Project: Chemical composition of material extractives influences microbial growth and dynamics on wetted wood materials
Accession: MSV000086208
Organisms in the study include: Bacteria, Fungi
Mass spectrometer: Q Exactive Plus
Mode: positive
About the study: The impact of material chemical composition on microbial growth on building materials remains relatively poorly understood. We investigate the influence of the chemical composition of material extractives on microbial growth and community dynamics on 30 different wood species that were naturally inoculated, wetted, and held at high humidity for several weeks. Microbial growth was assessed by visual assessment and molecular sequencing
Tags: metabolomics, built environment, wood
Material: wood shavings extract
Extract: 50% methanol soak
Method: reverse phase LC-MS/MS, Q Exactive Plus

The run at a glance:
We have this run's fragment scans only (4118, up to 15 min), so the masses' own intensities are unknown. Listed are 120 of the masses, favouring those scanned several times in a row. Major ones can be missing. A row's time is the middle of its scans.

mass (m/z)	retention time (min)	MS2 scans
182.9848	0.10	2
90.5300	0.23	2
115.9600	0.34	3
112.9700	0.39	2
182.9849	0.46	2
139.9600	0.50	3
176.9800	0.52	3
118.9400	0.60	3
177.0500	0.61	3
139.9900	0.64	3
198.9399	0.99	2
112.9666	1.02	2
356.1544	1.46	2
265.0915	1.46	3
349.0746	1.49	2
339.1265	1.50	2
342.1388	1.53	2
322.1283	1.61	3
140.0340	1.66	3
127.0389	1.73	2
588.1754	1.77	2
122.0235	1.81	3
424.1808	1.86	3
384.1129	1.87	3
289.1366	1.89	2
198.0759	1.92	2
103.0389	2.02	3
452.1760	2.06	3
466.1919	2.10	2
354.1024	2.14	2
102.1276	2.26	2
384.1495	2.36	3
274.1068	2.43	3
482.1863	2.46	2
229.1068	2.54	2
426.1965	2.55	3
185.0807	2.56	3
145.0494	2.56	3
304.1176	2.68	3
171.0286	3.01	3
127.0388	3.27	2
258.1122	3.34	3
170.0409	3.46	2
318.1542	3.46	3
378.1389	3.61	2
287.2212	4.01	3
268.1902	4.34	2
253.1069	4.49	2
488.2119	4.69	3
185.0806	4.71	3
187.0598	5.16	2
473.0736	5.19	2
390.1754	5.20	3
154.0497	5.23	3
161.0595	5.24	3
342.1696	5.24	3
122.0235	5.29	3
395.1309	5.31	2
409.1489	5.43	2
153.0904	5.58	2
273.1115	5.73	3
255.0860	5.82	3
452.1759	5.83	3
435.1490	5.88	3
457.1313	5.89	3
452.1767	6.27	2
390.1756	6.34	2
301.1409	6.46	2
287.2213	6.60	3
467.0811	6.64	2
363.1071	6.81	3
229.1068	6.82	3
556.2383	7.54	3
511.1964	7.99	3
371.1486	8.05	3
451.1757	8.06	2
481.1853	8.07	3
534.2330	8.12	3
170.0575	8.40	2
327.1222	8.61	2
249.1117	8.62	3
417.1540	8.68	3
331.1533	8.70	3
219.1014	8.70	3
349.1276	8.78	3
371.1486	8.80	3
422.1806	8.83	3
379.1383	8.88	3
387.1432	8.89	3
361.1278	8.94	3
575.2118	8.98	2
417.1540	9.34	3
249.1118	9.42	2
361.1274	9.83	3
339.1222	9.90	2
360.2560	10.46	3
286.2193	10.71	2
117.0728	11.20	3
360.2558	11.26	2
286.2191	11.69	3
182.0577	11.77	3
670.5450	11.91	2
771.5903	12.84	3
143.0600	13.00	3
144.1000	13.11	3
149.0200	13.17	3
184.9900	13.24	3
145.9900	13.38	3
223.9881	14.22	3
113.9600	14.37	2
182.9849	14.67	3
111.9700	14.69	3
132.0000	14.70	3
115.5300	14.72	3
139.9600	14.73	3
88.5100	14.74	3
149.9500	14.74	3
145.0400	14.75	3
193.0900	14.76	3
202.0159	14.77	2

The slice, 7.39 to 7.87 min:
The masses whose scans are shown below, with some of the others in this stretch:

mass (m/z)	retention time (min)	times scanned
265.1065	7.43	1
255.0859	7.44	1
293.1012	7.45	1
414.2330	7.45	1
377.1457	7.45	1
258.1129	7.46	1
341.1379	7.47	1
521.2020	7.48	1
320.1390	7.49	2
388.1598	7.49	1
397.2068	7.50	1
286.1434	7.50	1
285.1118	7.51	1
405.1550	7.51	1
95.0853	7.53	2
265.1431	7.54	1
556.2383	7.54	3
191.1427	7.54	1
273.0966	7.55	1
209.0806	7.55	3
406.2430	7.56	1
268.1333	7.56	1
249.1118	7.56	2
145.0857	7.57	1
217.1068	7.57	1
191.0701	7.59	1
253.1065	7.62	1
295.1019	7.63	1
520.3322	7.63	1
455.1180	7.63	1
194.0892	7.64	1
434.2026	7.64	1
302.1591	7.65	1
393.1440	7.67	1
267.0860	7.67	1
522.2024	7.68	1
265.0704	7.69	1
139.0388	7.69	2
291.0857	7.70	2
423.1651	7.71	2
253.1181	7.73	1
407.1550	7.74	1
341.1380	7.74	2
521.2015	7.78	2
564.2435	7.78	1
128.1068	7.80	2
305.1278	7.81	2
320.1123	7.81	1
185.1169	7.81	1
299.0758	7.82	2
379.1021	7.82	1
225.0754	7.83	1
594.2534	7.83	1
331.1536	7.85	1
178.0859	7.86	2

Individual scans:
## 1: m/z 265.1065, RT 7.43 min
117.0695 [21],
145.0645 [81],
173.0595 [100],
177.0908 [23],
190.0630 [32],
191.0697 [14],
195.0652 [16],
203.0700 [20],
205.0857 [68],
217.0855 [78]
Ion formula C14H17O5+; adduct and structure open.
Fragment ions: 117.0695 C9H9+ | 145.0645 C10H9O+ | 173.0595 C11H9O2+ (loss of C3H8O3) | 177.0908 C11H13O2+ (loss of C3H4O3) | 190.0630 C11H10O3+• | 191.0697 C11H11O3+ (loss of C3H6O2) | 195.0652 C10H11O4+ (loss of C4H6O) | 203.0700 C12H11O3+ (loss of C2H6O2) | 205.0857 C12H13O3+ (loss of C2H4O2) | 217.0855 C13H13O3+ (loss of CH4O2)

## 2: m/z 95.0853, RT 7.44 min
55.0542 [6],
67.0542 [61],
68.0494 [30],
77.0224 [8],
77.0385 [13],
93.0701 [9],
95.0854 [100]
Ion formula C7H11+; adduct and structure open. May be an in-source fragment.
Fragment ions: 55.0542 C4H7+ (loss of C3H4) | 67.0542 C5H7+ (loss of C2H4) | 95.0854 precursor

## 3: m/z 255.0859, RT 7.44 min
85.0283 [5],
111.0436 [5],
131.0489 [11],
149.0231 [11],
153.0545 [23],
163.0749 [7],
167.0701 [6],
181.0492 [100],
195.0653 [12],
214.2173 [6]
Ion C12H15O6+, likely [M+H]+ of C12H14O6; structure open.
Fragment ions: 85.0283 C4H5O2+ | 111.0436 C6H7O2+ | 131.0489 C9H7O+ | 149.0231 C8H5O3+ | 153.0545 C8H9O3+ | 163.0749 C10H11O2+ (loss of C2H4O4) | 167.0701 C9H11O3+ (loss of C3H4O3) | 181.0492 C9H9O4+ (loss of C3H6O2) | 195.0653 C10H11O4+ (loss of C2H4O2)

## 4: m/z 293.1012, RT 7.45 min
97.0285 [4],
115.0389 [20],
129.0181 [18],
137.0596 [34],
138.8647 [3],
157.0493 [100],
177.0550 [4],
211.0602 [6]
Level 4: C15H16O6 | [M+H]+.
Fragment ions: 97.0285 C5H5O2+ | 115.0389 C5H7O3+ | 129.0181 C5H5O4+ | 137.0596 C8H9O2+ | 157.0493 C7H9O4+ | 211.0602 C10H11O5+ (loss of C5H6O)

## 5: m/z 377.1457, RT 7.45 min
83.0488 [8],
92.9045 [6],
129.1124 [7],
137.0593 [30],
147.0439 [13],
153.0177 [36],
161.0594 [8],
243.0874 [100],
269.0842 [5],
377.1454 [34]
[M+H]+ of C17H20N4O6, probably Riboflavin, Cc1cc2nc3c(=O)[nH]c(=O)nc-3n(CC(O)C(O)C(O)CO)c2cc1C. Likely class: Pteridines and derivatives.
Candidates for C17H20N4O6 [M+H]+, with the chance of each: Riboflavin, Cc1cc2nc3c(=O)[nH]c(=O)nc-3n(CC(O)C(O)C(O)CO)c2cc1C, p=85% | Cc1cccc2c1nc1c(=O)n(C)c(=O)nc-1n2CC(O)C(O)C(O)CO, p=4% | something else, p=11%
Fragment ions: 83.0488 C5H7O+ | 129.1124 C5H13N4+ | 137.0593 C8H9O2+ | 147.0439 C9H7O2+ | 153.0177 C7H5O4+ | 161.0594 C10H9O2+ | 243.0874 C12H11N4O2+ (*n1c2nc(=O)[nH]c(=O)c-2nc2cc(C)c(C)cc21) | 377.1454 precursor

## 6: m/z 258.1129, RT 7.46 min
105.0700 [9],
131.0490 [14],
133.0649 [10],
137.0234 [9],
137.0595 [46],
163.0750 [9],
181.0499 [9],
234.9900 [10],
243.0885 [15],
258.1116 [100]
Ranked ion formulas (unconfirmed): C15H16NO3+ 0.53. If right, neutral C15H15NO3, [M+H]+. Under C15H16NO3+: fragment formulas: 163.0750 C10H11O2+, 137.0595 C8H9O2+, 137.0234 C7H5O3+, 133.0649 C9H9O+, 131.0490 C9H7O+, 105.0700 C8H9+.

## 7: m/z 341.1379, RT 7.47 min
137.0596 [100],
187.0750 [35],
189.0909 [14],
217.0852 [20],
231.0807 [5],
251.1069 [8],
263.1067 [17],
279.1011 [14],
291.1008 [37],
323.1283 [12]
Ion formula C20H21O5+; adduct and structure open.
Fragment ions: 137.0596 C8H9O2+ | 187.0750 C12H11O2+ | 189.0909 C12H13O2+ | 217.0852 C13H13O3+ | 231.0807 C17H11O+ | 251.1069 C17H15O2+ (loss of C3H6O3) | 263.1067 C18H15O2+ (loss of C2H6O3) | 279.1011 C18H15O3+ (loss of C2H6O2) | 291.1008 C19H15O3+ | 323.1283 C20H19O4+ (loss of H2O)

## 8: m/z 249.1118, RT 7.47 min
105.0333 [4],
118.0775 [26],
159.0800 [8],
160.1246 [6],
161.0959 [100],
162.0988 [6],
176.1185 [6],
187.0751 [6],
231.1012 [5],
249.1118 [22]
Ion formula C14H17O4+; adduct and structure open.
Fragment ions: 105.0333 C7H5O+ | 118.0775 C9H10+• | 159.0800 C11H11O+ (loss of C3H6O3) | 161.0959 C11H13O+ (loss of C3H4O3) | 187.0751 C12H11O2+ (loss of C2H6O2) | 231.1012 C14H15O3+ (loss of H2O) | 249.1118 precursor

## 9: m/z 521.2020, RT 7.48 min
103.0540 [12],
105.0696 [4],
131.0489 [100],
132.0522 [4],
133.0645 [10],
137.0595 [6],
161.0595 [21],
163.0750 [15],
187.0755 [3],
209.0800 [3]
Ion formula C26H33O11+; adduct and structure open.
Fragment ions: 103.0540 C8H7+ | 105.0696 C8H9+ | 131.0489 C9H7O+ | 133.0645 C9H9O+ | 137.0595 C8H9O2+ | 161.0595 C10H9O2+ | 163.0750 C10H11O2+

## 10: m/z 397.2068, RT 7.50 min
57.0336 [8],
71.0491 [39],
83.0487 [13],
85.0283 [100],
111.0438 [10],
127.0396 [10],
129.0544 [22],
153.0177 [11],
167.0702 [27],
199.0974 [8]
Ion C17H33O10+, likely [M+H]+ of C17H32O10; structure open. Likely class: Fatty Acyls.
Candidates for C17H32O10 [M+H]+, with the chance of each: CCC(C)COC1OC(COC2OC(C)C(O)C(O)C2O)C(O)C(O)C1O, p=10% | CCCC(C)OC1OC(COC2OC(C)C(O)C(O)C2O)C(O)C(O)C1O, p=5% | something else, p=85%
Fragment ions: 57.0336 C3H5O+ | 71.0491 C4H7O+ | 83.0487 C5H7O+ | 85.0283 C4H5O2+ | 111.0438 C6H7O2+ | 127.0396 C6H7O3+ | 129.0544 C6H9O3+ | 153.0177 C7H5O4+ | 167.0702 C9H11O3+

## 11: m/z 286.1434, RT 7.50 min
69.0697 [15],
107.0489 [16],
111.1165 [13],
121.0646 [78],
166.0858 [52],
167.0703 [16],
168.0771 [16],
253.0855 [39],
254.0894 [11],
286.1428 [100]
Ion C17H20NO3+, likely [M+H]+ of C17H19NO3; structure open.
Fragment ions: 69.0697 C5H9+ | 107.0489 C7H7O+ | 111.1165 C8H15+ | 121.0646 C8H9O+ | 166.0858 C9H12NO2+ | 167.0703 C9H11O3+ | 168.0771 C9H12O3+• | 286.1428 precursor

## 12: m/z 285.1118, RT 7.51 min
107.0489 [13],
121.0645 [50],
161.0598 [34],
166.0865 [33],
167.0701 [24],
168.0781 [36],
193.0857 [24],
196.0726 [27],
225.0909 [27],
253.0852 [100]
Ion formula C17H17O4+; adduct and structure open.
Fragment ions: 107.0489 C7H7O+ | 121.0645 C8H9O+ | 161.0598 C10H9O2+ | 167.0701 C9H11O3+ | 168.0781 C9H12O3+• | 193.0857 C11H13O3+ (loss of C6H4O) | 196.0726 C10H12O4+• | 225.0909 C15H13O2+ (loss of C2H4O2) | 253.0852 C16H13O3+ (loss of CH4O)

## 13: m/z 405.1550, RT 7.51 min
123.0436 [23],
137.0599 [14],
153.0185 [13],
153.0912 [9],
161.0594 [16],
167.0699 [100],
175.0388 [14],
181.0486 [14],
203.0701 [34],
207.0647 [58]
By mass alone: 153.0912 C9H13O2+, 137.0599 C8H9O2+, 123.0436 C7H7O2+. Ranked ion formulas (unconfirmed): C22H21N4O4+ 0.50; C21H25O8+ 0.35.

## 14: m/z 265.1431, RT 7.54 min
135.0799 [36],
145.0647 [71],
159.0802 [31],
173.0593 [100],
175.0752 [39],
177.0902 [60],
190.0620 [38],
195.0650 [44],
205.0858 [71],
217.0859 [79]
Ion C15H21O4+, likely [M+H]+ of C15H20O4; structure open.
Fragment ions: 135.0799 C9H11O+ | 145.0647 C10H9O+ | 159.0802 C11H11O+ | 175.0752 C11H11O2+ (loss of C4H10O2) | 177.0902 C11H13O2+ (loss of C4H8O2) | 190.0620 C11H10O3+• | 195.0650 C10H11O4+ (loss of C5H10) | 205.0858 C12H13O3+ (loss of C3H8O) | 217.0859 C13H13O3+

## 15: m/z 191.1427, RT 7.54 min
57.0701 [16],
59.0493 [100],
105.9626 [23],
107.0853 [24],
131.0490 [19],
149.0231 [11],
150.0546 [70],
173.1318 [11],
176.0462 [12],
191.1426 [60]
Ion formula C13H19O+; adduct and structure open.
Fragment ions: 57.0701 C4H9+ | 59.0493 C3H7O+ | 107.0853 C8H11+ (loss of C5H8O) | 173.1318 C13H17+ (loss of H2O) | 191.1426 precursor

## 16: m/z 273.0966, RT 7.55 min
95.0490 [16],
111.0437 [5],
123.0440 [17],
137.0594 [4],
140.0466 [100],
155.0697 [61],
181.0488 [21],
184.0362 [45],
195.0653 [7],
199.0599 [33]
Ion C12H17O7+, likely [M+H]+ of C12H16O7; structure open. Likely class: Benzene and substituted derivatives.
Candidates for C12H16O7 [M+H]+, with the chance of each: COc1cc(C(=O)O)cc(OC)c1OCC(O)CO (in silico), p=13% | 2,3-dihydroxypropyl 4-hydroxy-3,5-dimethoxybenzoate, COc1cc(C(=O)OCC(O)CO)cc(OC)c1O, p=10% | COc1cc(C(=O)OC(CO)CO)cc(OC)c1O, p=10% | COc1cc(C(=O)O)cc(OC)c1OC(CO)CO (in silico), p=3% | something else, p=64%
Fragment ions: 95.0490 C6H7O+ | 111.0437 C6H7O2+ | 123.0440 C7H7O2+ | 137.0594 C8H9O2+ | 140.0466 C7H8O3+• | 155.0697 C8H11O3+ | 181.0488 C9H9O4+ (loss of C3H8O3) | 184.0362 C8H8O5+• | 195.0653 C10H11O4+ (loss of C2H6O3) | 199.0599 C9H11O5+ (loss of C3H6O2)

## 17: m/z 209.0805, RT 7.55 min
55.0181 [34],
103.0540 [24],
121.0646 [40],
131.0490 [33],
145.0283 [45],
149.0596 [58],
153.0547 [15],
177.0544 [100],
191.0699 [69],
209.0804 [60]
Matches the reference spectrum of Sinapaldehyde. Formula C11H12O4, ion [M+H]+, structure COc1cc(C=CC=O)cc(OC)c1O.
Fragment ions: 55.0181 C3H3O+ | 103.0540 C8H7+ | 121.0646 C8H9O+ (loss of C3H4O3) | 131.0490 C9H7O+ (loss of C2H6O3) | 145.0283 C9H5O2+ | 149.0596 C9H9O2+ (loss of C2H4O2) | 153.0547 C8H9O3+ (*c1cc(OC)c(O)c(OC)c1) | 177.0544 C10H9O3+ feruloyl acylium | 191.0699 C11H11O3+ (loss of H2O) | 209.0804 precursor

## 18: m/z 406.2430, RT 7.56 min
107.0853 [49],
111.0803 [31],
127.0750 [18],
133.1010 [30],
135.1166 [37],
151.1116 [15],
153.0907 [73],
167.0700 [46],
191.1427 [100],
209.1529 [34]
Ion C19H36NO8+, likely [M+NH4]+ of C19H32O8; structure open.
Fragment ions: 107.0853 C8H11+ | 111.0803 C7H11O+ | 127.0750 C7H11O2+ | 133.1010 C10H13+ | 135.1166 C10H15+ | 151.1116 C10H15O+ | 153.0907 C9H13O2+ | 167.0700 C9H11O3+ | 191.1427 C13H19O+ | 209.1529 C13H21O2+

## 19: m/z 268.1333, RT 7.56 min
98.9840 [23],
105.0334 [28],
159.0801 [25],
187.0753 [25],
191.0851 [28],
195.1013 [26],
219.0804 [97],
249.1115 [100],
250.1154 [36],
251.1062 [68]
Ion C17H18NO2+, likely [M+NH4]+ of C17H14O2; structure open.
Fragment ions: 105.0334 C7H5O+ | 159.0801 C11H11O+ | 187.0753 C12H11O2+ (loss of C5H7N) | 191.0851 C15H11+ (loss of C2H7NO2) | 219.0804 C16H11O+ | 251.1062 C17H15O2+ (loss of NH3)

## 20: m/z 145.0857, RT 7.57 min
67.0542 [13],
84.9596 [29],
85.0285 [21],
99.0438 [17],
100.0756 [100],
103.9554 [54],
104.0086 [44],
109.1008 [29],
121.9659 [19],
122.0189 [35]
Ion C7H13O3+, likely [M+H]+ of C7H12O3; structure open. Some main peaks are unassigned, so the spectrum may be mixed.

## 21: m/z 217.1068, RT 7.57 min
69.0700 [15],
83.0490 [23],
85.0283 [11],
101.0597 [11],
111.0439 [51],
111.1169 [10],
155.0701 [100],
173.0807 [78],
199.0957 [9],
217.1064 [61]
Ion formula C10H17O5+; adduct and structure open.
Fragment ions: 69.0700 C5H9+ | 83.0490 C5H7O+ | 85.0283 C4H5O2+ | 101.0597 C5H9O2+ | 111.0439 C6H7O2+ | 111.1169 C8H15+ | 155.0701 C8H11O3+ (loss of C2H6O2) | 173.0807 C8H13O4+ (loss of C2H4O) | 199.0957 C10H15O4+ (loss of H2O) | 217.1064 precursor

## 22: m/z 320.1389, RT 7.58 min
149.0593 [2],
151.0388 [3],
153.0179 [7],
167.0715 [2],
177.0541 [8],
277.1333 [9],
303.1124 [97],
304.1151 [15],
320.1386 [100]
Ion C19H18N3O2+, likely [M+H]+ of C19H17N3O2; structure open.
Fragment ions: 277.1333 C18H17N2O+ (loss of HNCO) | 303.1124 C19H15N2O2+ (loss of NH3) | 320.1386 precursor

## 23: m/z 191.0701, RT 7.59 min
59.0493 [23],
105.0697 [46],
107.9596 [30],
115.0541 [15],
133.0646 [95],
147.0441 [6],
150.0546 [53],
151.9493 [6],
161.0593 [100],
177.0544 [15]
Ion formula C11H11O3+; adduct and structure open.
Fragment ions: 59.0493 C3H7O+ | 105.0697 C8H9+ (loss of C3H2O3) | 115.0541 C9H7+ (loss of C2H4O3) | 133.0646 C9H9O+ (loss of C2H2O2) | 147.0441 C9H7O2+ (loss of C2H4O) | 161.0593 C10H9O2+ (loss of CH2O) | 177.0544 C10H9O3+ (loss of CH2)

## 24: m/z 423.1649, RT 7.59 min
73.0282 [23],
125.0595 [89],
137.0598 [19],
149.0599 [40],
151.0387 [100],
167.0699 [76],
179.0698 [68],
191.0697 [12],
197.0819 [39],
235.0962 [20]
Ion formula C21H27O9+; adduct and structure open.
Fragment ions: 73.0282 C3H5O2+ | 125.0595 C7H9O2+ | 137.0598 C8H9O2+ | 149.0599 C9H9O2+ | 151.0387 C8H7O3+ | 167.0699 C9H11O3+ | 179.0698 C10H11O3+ | 191.0697 C11H11O3+ | 235.0962 C13H15O4+

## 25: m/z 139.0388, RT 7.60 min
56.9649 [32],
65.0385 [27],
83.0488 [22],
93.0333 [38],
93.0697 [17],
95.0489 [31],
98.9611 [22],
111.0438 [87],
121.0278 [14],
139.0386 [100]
Ion formula C7H7O3+; adduct and structure open. May be an in-source fragment.
Fragment ions: 65.0385 C5H5+ (loss of C2H2O3) | 83.0488 C5H7O+ (loss of C2O2) | 93.0333 C6H5O+ (loss of CH2O2) | 95.0489 C6H7O+ (loss of CO2) | 111.0438 C6H7O2+ (loss of CO) | 121.0278 C7H5O2+ (loss of H2O) | 139.0386 precursor

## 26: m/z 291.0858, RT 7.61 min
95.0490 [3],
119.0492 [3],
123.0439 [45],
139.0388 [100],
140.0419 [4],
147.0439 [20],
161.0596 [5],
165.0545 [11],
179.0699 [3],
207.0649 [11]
[M+H]+, C15H14O6, c1c(O)cc2c(c1O)CC(O)C(c1ccc(O)c(O)c1)O2, epicatechin [level 2] Alternative with the same formula: 3`,4,4`,5,7-Pentahydroxyflavan (Oc1cc(O)c2c(c1)OC(c1ccc(O)c(O)c1)CC2O). Compound class: Flavonoids.
Fragment ions: 95.0490 C6H7O+ | 119.0492 C8H7O+ | 123.0439 C7H7O2+ | 139.0388 C7H7O3+ | 147.0439 C9H7O2+ | 161.0596 C10H9O2+ | 165.0545 C9H9O3+ | 179.0699 C10H11O3+ | 207.0649 C11H11O4+ (loss of C4H4O2)

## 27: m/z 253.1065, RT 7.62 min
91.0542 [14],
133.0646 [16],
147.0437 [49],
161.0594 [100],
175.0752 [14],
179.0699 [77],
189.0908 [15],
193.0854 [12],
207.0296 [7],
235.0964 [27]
Ion formula C13H17O5+; adduct and structure open.
Candidates for C13H16O5 [M+H]+, with the chance of each: COc1cc(C=CC=O)ccc1OC(CO)CO, p=28% | something else, p=72%
Fragment ions: 91.0542 C7H7+ | 133.0646 C9H9O+ | 147.0437 C9H7O2+ | 161.0594 C10H9O2+ (loss of C3H8O3) | 175.0752 C11H11O2+ (loss of C2H6O3) | 179.0699 C10H11O3+ (loss of C3H6O2) | 189.0908 C12H13O2+ (loss of CH2O2 + H2O) | 193.0854 C11H13O3+ (loss of C2H4O2) | 235.0964 C13H15O4+ (loss of H2O)

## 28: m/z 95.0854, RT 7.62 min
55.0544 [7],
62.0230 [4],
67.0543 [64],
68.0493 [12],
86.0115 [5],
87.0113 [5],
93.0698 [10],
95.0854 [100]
Ion formula C7H11+; adduct and structure open. May be an in-source fragment.
Fragment ions: 55.0544 C4H7+ (loss of C3H4) | 67.0543 C5H7+ (loss of C2H4) | 95.0854 precursor

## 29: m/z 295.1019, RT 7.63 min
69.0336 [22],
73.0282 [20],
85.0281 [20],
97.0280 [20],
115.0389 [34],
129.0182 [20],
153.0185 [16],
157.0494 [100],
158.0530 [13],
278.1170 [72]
Best ion formula, uncertain: C11H19O9+.
Fragment ions: 69.0336 C4H5O+ | 73.0282 C3H5O2+ | 85.0281 C4H5O2+ | 97.0280 C5H5O2+ | 115.0389 C5H7O3+ | 129.0182 C5H5O4+ | 153.0185 C7H5O4+ | 157.0494 C7H9O4+

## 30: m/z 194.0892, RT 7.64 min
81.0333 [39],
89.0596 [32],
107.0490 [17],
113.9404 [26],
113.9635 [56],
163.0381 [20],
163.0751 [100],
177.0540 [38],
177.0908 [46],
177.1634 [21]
By mass alone: 89.0596 C4H9O2+, 81.0333 C5H5O+.

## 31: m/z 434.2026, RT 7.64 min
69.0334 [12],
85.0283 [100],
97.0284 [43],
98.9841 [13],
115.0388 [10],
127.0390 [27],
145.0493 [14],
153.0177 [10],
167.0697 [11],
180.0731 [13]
Ion C19H32NO10+, likely [M+NH4]+ of C19H28O10; structure open.
Candidates for C19H28O10 [M+NH4]+, with the chance of each: Glucopyranoside, 2-phenylethyl 2-O-beta-D-xylopyranosyl-, OCC1OC(OCCc2ccccc2)C(OC2OCC(O)C(O)C2O)C(O)C1O, p=6% | OCC1OC(OC2COC(OCCc3ccccc3)C(O)C2O)C(O)C(O)C1O, p=6% | OCC1OC(OCC2OC(OCCc3ccccc3)C(O)C(O)C2O)C(O)C1O, p=6% | Phenylethyl primeveroside, OC1COC(OCC2OC(OCCc3ccccc3)C(O)C(O)C2O)C(O)C1O, p=5% | something else, p=77%
Fragment ions: 69.0334 C4H5O+ | 85.0283 C4H5O2+ | 97.0284 C5H5O2+ | 115.0388 C5H7O3+ | 127.0390 C6H7O3+ | 145.0493 C6H9O4+ | 153.0177 C7H5O4+ | 167.0697 C9H11O3+

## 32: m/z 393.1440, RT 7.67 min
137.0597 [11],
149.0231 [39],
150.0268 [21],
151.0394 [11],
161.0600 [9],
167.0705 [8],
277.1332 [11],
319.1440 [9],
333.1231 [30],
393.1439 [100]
Best ion formula, uncertain: C22H21N2O5+.
Candidates for C22H20N2O5 [M+H]+, with the chance of each: 7-Ethyl-10-hydroxycamptothecin, CCc1c2c(nc3ccc(O)cc13)-c1cc3c(c(=O)n1C2)COC(=O)C3(O)CC, p=20% | CCC1(O)CC(=O)OCc2c1cc1n(c2=O)Cc2cc3cc(OC)ccc3nc2-1, p=10% | COc1cc(C=Cc2cc(C=Cc3ccc(O)c(OC)c3)[nH]c(=O)n2)ccc1O, p=3% | something else, p=67%
Fragment ions: 137.0597 C8H9O2+ | 149.0231 C8H5O3+ | 151.0394 C8H7O3+ | 161.0600 C10H9O2+ | 167.0705 C9H11O3+ | 277.1332 C18H17N2O+ | 319.1440 C20H19N2O2+ (loss of C2H2O3) | 333.1231 C20H17N2O3+ (loss of C2H4O2) | 393.1439 precursor

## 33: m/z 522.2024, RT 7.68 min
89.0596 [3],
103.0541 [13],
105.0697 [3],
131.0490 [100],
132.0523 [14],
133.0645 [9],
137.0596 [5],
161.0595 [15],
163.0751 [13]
Best ion formula, uncertain: C26H33O11+. The selected precursor is its M+1 isotope peak.

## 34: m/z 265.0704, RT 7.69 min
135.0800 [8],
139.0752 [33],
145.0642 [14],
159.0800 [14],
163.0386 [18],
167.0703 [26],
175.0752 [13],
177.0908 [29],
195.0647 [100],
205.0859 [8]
Best ion formula, uncertain: C13H13O6+.
Fragment ions: 135.0800 C9H11O+ | 145.0642 C10H9O+ | 159.0800 C11H11O+ | 163.0386 C9H7O3+ | 167.0703 C9H11O3+ (loss of C4H2O3) | 175.0752 C11H11O2+ (loss of C2H2O4) | 177.0908 C11H13O2+ (loss of C2O4) | 195.0647 C10H11O4+ (loss of C3H2O2)

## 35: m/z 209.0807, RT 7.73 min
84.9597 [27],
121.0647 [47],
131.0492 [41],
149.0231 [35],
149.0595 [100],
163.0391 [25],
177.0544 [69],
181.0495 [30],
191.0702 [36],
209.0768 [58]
Ion formula C11H13O4+; adduct and structure open. Likely class: Phenols. May be an in-source fragment.
Fragment ions: 121.0647 C8H9O+ (loss of C3H4O3) | 131.0492 C9H7O+ (loss of C2H6O3) | 149.0231 C8H5O3+ (loss of C3H8O) | 149.0595 C9H9O2+ (loss of C2H4O2) | 163.0391 C9H7O3+ (loss of C2H6O) | 177.0544 C10H9O3+ (loss of CH4O) | 181.0495 C9H9O4+ (loss of C2H4) | 191.0702 C11H11O3+ (loss of H2O)

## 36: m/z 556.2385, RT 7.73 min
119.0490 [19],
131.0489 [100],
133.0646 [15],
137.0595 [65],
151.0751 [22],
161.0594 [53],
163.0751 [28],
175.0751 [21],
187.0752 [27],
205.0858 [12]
Tentatively COc1cc(C(OC2OC(CO)C(O)C(O)C2O)C(CO)Oc2ccc(C=CCO)cc2OC)ccc1O or a related isomer (C26H34O12, [M+NH4]+).
Fragment ions: 119.0490 C8H7O+ | 131.0489 C9H7O+ | 133.0646 C9H9O+ | 137.0595 C8H9O2+ | 151.0751 C9H11O2+ | 161.0594 C10H9O2+ | 163.0751 C10H11O2+ | 175.0751 C11H11O2+ | 187.0752 C12H11O2+ | 205.0858 C12H13O3+

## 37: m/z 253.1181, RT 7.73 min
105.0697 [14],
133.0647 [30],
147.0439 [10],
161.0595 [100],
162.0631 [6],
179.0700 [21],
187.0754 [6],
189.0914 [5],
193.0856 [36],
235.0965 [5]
Ion formula C12H17N2O4+; adduct and structure open.
Fragment ions: 105.0697 C8H9+ | 133.0647 C9H9O+ | 147.0439 C9H7O2+ | 161.0595 C10H9O2+ (loss of C2H8N2O2) | 179.0700 C10H11O3+ (loss of C2H6N2O) | 193.0856 C11H13O3+ (loss of CH4N2O)

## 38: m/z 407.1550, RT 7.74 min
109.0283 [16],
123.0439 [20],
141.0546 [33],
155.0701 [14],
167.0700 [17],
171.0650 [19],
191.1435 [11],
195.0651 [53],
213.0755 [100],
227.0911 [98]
Ion formula C17H27O11+; adduct and structure open.
Fragment ions: 109.0283 C6H5O2+ | 123.0439 C7H7O2+ | 141.0546 C7H9O3+ | 155.0701 C8H11O3+ | 167.0700 C9H11O3+ | 171.0650 C8H11O4+ | 191.1435 C13H19O+ | 195.0651 C10H11O4+ | 213.0755 C10H13O5+ | 227.0911 C11H15O5+

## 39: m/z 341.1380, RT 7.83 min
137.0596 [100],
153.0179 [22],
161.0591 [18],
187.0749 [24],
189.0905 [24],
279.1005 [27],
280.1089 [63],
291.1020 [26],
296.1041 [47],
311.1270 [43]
Ion formula C20H21O5+; adduct and structure open.
Fragment ions: 137.0596 C8H9O2+ | 153.0179 C7H5O4+ | 161.0591 C10H9O2+ | 187.0749 C12H11O2+ | 189.0905 C12H13O2+ | 279.1005 C18H15O3+ (loss of C2H6O2) | 280.1089 C18H16O3+• | 291.1020 C19H15O3+ | 296.1041 C18H16O4+• | 311.1270 C19H19O4+ (loss of CH2O)

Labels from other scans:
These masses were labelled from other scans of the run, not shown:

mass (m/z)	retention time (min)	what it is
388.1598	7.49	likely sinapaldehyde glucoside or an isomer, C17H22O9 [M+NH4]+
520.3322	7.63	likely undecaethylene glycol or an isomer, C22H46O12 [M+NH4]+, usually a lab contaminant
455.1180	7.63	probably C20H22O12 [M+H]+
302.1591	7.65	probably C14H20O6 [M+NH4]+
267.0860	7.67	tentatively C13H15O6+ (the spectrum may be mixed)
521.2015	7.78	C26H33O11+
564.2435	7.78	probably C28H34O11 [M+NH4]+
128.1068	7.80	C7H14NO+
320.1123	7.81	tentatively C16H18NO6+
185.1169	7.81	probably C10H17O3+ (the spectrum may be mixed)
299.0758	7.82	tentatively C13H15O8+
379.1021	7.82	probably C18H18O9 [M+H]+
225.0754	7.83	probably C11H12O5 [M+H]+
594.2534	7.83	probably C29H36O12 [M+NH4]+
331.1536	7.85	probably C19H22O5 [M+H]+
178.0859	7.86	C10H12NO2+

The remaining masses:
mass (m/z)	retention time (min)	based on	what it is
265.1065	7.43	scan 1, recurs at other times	C14H17O5+ (perhaps background, or a peak's tail)
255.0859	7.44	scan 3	probably C12H14O6 [M+H]+
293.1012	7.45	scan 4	probably C15H16O6 [M+H]+
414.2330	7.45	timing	probably [M+NH4]+ of the molecule that gives 397.2068 (C17H32O10)
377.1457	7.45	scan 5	likely Riboflavin, C17H20N4O6 [M+H]+
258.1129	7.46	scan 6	unknown
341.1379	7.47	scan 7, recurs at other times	C20H21O5+ (perhaps background, or a peak's tail)
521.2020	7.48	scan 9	C26H33O11+
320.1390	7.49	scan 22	probably C19H17N3O2 [M+H]+
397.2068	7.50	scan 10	probably C17H32O10 [M+H]+
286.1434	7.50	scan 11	probably C17H19NO3 [M+H]+
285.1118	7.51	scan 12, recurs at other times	C17H17O4+ (perhaps background, or a peak's tail)
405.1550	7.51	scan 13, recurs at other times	unknown (perhaps background, or a peak's tail)
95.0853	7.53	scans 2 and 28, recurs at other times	C7H11+ (perhaps background, or a peak's tail)
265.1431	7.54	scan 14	probably C15H20O4 [M+H]+
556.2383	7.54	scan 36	tentatively COc1cc(C(OC2OC(CO)C(O)C(O)C2O)C(CO)Oc2ccc(C=CCO)cc2OC)ccc1O or an isomer, C26H34O12 [M+NH4]+
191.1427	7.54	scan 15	C13H19O+
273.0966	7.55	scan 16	probably C12H16O7 [M+H]+
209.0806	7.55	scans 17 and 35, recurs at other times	putatively Sinapaldehyde, C11H12O4 [M+H]+ (perhaps background, or a peak's tail)
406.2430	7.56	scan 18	probably C19H32O8 [M+NH4]+
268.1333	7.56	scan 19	probably C17H14O2 [M+NH4]+
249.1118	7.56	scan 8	C14H17O4+
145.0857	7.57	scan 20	probably C7H12O3 [M+H]+ (the spectrum may be mixed)
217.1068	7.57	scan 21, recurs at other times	C10H17O5+ (perhaps background, or a peak's tail)
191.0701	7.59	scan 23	C11H11O3+
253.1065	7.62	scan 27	C13H17O5+
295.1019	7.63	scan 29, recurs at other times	tentatively C11H19O9+ (perhaps background, or a peak's tail)
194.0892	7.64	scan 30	unknown
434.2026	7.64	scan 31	probably C19H28O10 [M+NH4]+
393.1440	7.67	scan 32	tentatively C22H21N2O5+
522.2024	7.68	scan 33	perhaps an isotope peak of C26H33O11+
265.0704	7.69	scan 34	tentatively C13H13O6+
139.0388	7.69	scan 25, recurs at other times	C7H7O3+ (perhaps background, or a peak's tail)
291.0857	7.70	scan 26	putatively epicatechin or an isomer, C15H14O6 [M+H]+
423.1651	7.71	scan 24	C21H27O9+
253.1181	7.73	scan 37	C12H17N2O4+
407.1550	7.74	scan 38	C17H27O11+
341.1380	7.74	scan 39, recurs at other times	C20H21O5+ (perhaps background, or a peak's tail)
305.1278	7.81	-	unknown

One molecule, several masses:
- At 7.50 min, 2 masses probably come from one molecule, C17H32O10: 397.2068 [M+H]+ and 414.2330 [M+NH4]+.